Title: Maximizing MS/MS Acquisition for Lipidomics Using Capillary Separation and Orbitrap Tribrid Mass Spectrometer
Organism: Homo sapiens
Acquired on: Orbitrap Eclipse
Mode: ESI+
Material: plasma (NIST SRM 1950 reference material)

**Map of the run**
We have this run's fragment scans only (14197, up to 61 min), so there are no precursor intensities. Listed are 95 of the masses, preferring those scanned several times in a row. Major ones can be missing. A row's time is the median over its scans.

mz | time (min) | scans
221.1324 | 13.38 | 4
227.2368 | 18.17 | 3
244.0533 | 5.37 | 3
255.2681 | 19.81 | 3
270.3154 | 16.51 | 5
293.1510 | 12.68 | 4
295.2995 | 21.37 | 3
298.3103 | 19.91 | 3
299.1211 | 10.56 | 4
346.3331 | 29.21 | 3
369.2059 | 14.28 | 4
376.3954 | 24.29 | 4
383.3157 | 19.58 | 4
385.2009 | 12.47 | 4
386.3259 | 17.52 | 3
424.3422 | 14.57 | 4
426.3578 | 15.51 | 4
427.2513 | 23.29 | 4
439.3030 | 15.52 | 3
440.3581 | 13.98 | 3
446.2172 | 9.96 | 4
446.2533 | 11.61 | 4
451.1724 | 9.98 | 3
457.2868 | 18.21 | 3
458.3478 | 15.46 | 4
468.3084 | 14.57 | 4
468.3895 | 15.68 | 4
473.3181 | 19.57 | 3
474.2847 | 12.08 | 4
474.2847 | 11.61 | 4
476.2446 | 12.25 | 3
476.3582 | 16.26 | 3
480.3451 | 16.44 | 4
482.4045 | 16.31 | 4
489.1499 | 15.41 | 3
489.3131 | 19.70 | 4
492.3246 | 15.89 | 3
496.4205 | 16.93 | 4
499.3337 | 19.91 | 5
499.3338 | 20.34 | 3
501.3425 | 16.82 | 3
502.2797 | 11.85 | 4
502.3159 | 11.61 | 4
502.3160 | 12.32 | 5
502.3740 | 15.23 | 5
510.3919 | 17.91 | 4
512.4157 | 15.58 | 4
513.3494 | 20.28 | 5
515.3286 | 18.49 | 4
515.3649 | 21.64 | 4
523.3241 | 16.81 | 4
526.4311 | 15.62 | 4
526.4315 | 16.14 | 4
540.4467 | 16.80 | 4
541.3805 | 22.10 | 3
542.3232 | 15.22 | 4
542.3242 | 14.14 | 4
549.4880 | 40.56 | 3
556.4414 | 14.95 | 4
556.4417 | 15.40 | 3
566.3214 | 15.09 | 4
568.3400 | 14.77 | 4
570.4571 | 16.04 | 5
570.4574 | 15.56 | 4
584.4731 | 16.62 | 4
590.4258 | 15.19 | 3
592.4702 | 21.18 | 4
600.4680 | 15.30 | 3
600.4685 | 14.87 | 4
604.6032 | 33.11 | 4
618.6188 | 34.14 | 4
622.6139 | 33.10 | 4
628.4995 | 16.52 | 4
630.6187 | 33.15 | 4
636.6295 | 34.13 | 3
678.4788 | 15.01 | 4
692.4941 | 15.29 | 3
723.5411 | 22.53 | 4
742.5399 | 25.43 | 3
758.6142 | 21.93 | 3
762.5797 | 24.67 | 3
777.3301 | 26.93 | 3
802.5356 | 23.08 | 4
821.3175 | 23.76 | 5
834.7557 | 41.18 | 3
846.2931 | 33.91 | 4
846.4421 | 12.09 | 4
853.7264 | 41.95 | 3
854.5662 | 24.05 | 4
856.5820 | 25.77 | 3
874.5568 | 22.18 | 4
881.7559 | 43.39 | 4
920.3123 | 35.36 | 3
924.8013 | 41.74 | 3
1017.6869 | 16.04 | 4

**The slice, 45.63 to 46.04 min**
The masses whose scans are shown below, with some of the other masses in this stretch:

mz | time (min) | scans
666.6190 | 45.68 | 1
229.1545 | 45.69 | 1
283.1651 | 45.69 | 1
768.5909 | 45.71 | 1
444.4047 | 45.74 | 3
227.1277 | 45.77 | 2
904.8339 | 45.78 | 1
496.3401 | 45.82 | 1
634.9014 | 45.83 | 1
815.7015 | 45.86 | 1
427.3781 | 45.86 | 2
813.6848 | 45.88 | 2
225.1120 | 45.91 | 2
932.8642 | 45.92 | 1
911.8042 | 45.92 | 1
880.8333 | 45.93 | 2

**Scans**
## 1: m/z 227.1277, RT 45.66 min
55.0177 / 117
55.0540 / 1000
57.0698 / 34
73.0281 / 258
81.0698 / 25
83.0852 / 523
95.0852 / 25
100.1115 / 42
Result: The ion is C12H19O4+. (p = 1.00).
Annotated peaks:
m/z 83.0852 C6H11+
m/z 73.0281 C3H5O2+
m/z 55.0540 C4H7+
m/z 55.0177 C3H3O+

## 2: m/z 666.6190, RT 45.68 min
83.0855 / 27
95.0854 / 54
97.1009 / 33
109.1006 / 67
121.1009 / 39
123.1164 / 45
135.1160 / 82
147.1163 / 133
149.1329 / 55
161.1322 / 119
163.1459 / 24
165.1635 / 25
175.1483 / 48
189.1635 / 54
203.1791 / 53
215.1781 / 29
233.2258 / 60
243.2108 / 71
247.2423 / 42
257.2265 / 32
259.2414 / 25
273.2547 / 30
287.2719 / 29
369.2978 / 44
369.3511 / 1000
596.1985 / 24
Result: cholesteryl ester; CE 18:2; C45H76O2; [M+NH4]+. Double-bond position and branching are not determined.
Annotated peaks:
m/z 369.3511 C27H45+
m/z 247.2423 C18H31+
m/z 243.2108 C18H27+
m/z 233.2258 C17H29+
m/z 203.1791 C15H23+
m/z 189.1635 C14H21+
m/z 175.1483 C13H19+
m/z 161.1322 C12H17+
m/z 149.1329 C11H17+
m/z 147.1163 C11H15+
m/z 135.1160 C10H15+
m/z 123.1164 C9H15+
m/z 109.1006 C8H13+
m/z 95.0854 C7H11+

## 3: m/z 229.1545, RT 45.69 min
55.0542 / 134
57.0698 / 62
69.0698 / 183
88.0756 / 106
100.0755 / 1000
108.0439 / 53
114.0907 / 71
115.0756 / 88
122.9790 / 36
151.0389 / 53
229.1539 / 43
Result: Tentative composition C11H21N2O3+. (p = 0.81).
Annotated peaks:
m/z 229.1539 precursor
m/z 115.0756 C6H11O2+
m/z 114.0907 C6H12NO+
m/z 108.0439 C6H6NO+
m/z 100.0755 C5H10NO+
m/z 88.0756 C4H10NO+
m/z 69.0698 C5H9+
m/z 57.0698 C4H9+
m/z 55.0542 C4H7+

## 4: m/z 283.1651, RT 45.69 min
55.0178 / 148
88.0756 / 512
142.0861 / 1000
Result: Tentative composition C14H23N2O4+. (p = 0.74).
Annotated peaks:
m/z 142.0861 C7H12NO2+
m/z 88.0756 C4H10NO+
m/z 55.0178 C3H3O+

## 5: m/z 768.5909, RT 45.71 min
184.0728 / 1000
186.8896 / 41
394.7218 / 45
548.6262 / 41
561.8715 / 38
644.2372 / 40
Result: [M+H]+ of PC O-36:4, C44H82NO7P (rule-based lipid annotation).
Annotated peaks:
m/z 184.0728 C5H15NO4P+

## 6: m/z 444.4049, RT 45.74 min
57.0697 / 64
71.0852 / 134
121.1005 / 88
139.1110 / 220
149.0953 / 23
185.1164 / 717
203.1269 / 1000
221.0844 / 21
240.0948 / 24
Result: The ion is C26H54NO4+. (p = 1.00). Likely class: Fatty Acyls.
Annotated peaks:
m/z 203.1269 C10H19O4+
m/z 185.1164 C10H17O3+
m/z 139.1110 C9H15O+
m/z 121.1005 C9H13+
m/z 71.0852 C5H11+
m/z 57.0697 C4H9+

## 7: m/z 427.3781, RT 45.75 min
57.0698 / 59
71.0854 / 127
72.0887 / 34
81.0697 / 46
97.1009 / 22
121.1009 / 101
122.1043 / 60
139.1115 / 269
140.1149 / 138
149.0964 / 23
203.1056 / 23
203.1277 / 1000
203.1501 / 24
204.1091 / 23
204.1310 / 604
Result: Ion C26H51O4+, likely [M+H]+ of C26H50O4; structure open. (p = 0.99). Likely class: Fatty Acyls.
Annotated peaks:
m/z 203.1277 C10H19O4+
m/z 139.1115 C9H15O+
m/z 121.1009 C9H13+
m/z 81.0697 C6H9+
m/z 71.0854 C5H11+
m/z 57.0698 C4H9+

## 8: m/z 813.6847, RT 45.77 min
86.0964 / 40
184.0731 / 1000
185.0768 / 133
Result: sphingomyelin; SM 42:2;O2; C47H93N2O6P; [M+H]+.
Annotated peaks:
m/z 184.0731 C5H15NO4P+

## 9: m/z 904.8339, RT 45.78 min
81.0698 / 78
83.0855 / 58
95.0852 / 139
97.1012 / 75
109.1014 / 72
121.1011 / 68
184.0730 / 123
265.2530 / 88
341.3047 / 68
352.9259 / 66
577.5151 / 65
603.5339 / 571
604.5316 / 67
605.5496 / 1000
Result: Level 3: TG 54:2 | C57H106O6 | [M+NH4]+.
Annotated peaks:
m/z 605.5496 C39H73O4+
m/z 603.5339 C39H71O4+
m/z 341.3047 C21H41O3+
m/z 121.1011 C9H13+
m/z 109.1014 C8H13+
m/z 97.1012 C7H13+
m/z 95.0852 C7H11+
m/z 83.0855 C6H11+
m/z 81.0698 C6H9+

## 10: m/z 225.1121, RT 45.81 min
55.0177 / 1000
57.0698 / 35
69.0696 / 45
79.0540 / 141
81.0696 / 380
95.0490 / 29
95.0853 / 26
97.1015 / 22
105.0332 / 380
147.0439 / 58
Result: The ion is C12H17O4+. (p = 0.99).
Annotated peaks:
m/z 147.0439 C9H7O2+
m/z 105.0332 C7H5O+
m/z 81.0696 C6H9+
m/z 79.0540 C6H7+
m/z 69.0696 C5H9+
m/z 55.0177 C3H3O+

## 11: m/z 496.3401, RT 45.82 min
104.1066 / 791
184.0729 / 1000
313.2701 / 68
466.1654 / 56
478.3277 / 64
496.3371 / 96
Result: [M+H]+ of LPC 16:0, C24H50NO7P (rule-based lipid annotation).
Annotated peaks:
m/z 496.3371 precursor
m/z 478.3277 C24H49NO6P+ (H2O lost)
m/z 184.0729 C5H15NO4P+
m/z 104.1066 C5H14NO+

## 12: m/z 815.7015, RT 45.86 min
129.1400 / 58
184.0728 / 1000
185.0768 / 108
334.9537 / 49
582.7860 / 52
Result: Fragments are those of a sphingomyelin. Mass fits SM 42:1;O2, C47H95N2O6P, as [M+H]+.
Annotated peaks:
m/z 184.0728 C5H15NO4P+

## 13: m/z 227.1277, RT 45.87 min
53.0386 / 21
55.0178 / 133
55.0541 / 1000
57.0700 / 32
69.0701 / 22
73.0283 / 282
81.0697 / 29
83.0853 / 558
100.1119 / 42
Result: Ion C12H19O4+, likely [M+H]+ of C12H18O4; structure open. (p = 0.99).
Annotated peaks:
m/z 83.0853 C6H11+
m/z 73.0283 C3H5O2+
m/z 55.0541 C4H7+
m/z 55.0178 C3H3O+
Candidates for C12H18O4 [M+H]+, with the chance of each:
1,6-Bis(acryloyloxy)hexane, C=CC(=O)OCCCCCCOC(=O)C=C (49%)
(3-methyl-5-prop-2-enoyloxypentyl) prop-2-enoate, C=CC(=O)OCCC(C)CCOC(=O)C=C (7%)
2-prop-2-enoyloxyhexyl prop-2-enoate, C=CC(=O)OCC(CCCC)OC(=O)C=C (4%)
5-prop-2-enoyloxyhexyl prop-2-enoate, C=CC(=O)OCCCCC(C)OC(=O)C=C (4%)
not listed (36%)

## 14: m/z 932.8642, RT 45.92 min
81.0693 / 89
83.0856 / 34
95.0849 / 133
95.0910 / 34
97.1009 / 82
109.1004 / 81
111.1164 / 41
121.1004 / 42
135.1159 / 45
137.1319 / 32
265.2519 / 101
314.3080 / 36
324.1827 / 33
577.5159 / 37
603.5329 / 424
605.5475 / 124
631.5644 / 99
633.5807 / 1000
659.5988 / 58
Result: [M+NH4]+ of TG 56:2, C59H110O6 (rule-based lipid annotation).
Annotated peaks:
m/z 633.5807 C41H77O4+
m/z 631.5644 C41H75O4+
m/z 605.5475 C39H73O4+
m/z 603.5329 C39H71O4+
m/z 265.2519 C18H33O+
m/z 135.1159 C10H15+
m/z 121.1004 C9H13+
m/z 111.1164 C8H15+
m/z 109.1004 C8H13+
m/z 97.1009 C7H13+
m/z 95.0849 C7H11+
m/z 81.0693 C6H9+

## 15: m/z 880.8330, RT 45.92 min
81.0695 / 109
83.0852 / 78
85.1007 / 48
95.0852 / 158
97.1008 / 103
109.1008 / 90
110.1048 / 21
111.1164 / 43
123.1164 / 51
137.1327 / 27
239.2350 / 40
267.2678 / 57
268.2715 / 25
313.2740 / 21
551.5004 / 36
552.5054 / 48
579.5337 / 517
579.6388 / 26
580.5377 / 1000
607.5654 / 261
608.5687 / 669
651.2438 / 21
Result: Level 3: TG 52:0 | C55H106O6 | [M+NH4]+.
Annotated peaks:
m/z 607.5654 C39H75O4+
m/z 579.5337 C37H71O4+
m/z 267.2678 C18H35O+
m/z 123.1164 C9H15+
m/z 111.1164 C8H15+
m/z 109.1008 C8H13+
m/z 97.1008 C7H13+
m/z 95.0852 C7H11+
m/z 85.1007 C6H13+
m/z 83.0852 C6H11+
m/z 81.0695 C6H9+

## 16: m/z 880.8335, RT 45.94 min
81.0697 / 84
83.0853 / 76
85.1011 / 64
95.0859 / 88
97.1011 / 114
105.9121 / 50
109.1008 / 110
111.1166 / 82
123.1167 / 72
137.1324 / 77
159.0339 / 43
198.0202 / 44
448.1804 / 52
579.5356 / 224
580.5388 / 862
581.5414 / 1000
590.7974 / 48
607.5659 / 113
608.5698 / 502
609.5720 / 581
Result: Level 3: TG 52:0 | C55H106O6 | [M+NH4]+.
Annotated peaks:
m/z 607.5659 C39H75O4+
m/z 137.1324 C10H17+
m/z 123.1167 C9H15+
m/z 111.1166 C8H15+
m/z 109.1008 C8H13+
m/z 97.1011 C7H13+
m/z 95.0859 C7H11+
m/z 85.1011 C6H13+
m/z 83.0853 C6H11+
m/z 81.0697 C6H9+

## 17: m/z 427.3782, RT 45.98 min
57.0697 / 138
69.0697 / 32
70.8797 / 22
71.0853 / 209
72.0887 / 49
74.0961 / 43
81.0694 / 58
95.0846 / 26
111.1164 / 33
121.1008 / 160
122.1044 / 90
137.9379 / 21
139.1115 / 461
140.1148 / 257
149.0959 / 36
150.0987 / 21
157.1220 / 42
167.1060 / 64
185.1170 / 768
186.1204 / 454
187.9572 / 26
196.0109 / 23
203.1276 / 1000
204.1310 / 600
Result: Ion C26H51O4+, likely [M+H]+ of C26H50O4; structure open. (p = 0.99). Likely class: Fatty Acyls.
Annotated peaks:
m/z 203.1276 C10H19O4+
m/z 185.1170 C10H17O3+
m/z 167.1060 C10H15O2+
m/z 157.1220 C9H17O2+
m/z 139.1115 C9H15O+
m/z 121.1008 C9H13+
m/z 81.0694 C6H9+
m/z 71.0853 C5H11+
m/z 57.0697 C4H9+
Candidates for C26H50O4 [M+H]+, with the chance of each:
bis (2ethylhexyl) sebacate, CCCCC(CC)COC(=O)CCCCCCCCC(=O)OCC(CC)CCCC (10%)
Dioctyl sebacate, CCCCCCCCOC(=O)CCCCCCCCC(=O)OCCCCCCCC (10%)
bis(6-methylheptyl) decanedioate, CC(C)CCCCCOC(=O)CCCCCCCCC(=O)OCCCCCC(C)C (3%)
not listed (77%)

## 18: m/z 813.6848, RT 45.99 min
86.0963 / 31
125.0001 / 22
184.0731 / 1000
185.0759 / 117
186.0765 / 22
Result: sphingomyelin; SM 42:2;O2; C47H93N2O6P; [M+H]+.
Annotated peaks:
m/z 184.0731 C5H15NO4P+

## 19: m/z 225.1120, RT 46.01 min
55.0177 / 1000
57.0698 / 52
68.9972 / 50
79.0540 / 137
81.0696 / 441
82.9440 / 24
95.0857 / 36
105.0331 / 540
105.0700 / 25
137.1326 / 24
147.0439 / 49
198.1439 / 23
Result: The ion is C12H17O4+. (p = 0.99).
Annotated peaks:
m/z 147.0439 C9H7O2+
m/z 105.0331 C7H5O+
m/z 81.0696 C6H9+
m/z 79.0540 C6H7+
m/z 68.9972 C3HO2+
m/z 57.0698 C4H9+
m/z 55.0177 C3H3O+

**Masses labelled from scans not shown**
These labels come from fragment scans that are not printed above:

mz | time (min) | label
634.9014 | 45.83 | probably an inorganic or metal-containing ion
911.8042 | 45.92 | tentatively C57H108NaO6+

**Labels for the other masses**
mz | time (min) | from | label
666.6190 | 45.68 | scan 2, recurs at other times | CE 18:2, C45H76O2 [M+NH4]+ (perhaps background, or a peak's tail)
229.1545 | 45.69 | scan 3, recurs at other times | tentatively C11H21N2O3+ (perhaps background, or a peak's tail)
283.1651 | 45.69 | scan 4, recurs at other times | tentatively C14H23N2O4+ (perhaps background, or a peak's tail)
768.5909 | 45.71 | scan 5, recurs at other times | PC O-36:4, C44H82NO7P [M+H]+ (perhaps background, or a peak's tail)
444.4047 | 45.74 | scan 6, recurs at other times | C26H54NO4+ (perhaps background, or a peak's tail)
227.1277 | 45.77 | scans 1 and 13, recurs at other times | probably C12H18O4 [M+H]+ (perhaps background, or a peak's tail)
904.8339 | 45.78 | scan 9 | TG 54:2, C57H106O6 [M+NH4]+
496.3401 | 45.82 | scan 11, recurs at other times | LPC 16:0, C24H50NO7P [M+H]+ (perhaps background, or a peak's tail)
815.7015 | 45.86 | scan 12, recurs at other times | SM 42:1;O2, C47H95N2O6P [M+H]+ (perhaps background, or a peak's tail)
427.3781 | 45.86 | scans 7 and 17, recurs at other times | probably C26H50O4 [M+H]+ (perhaps background, or a peak's tail)
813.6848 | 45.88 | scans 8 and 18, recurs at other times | SM 42:2;O2, C47H93N2O6P [M+H]+ (perhaps background, or a peak's tail)
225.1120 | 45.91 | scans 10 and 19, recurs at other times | C12H17O4+ (perhaps background, or a peak's tail)
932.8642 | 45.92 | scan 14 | TG 56:2, C59H110O6 [M+NH4]+
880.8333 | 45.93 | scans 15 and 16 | TG 52:0, C55H106O6 [M+NH4]+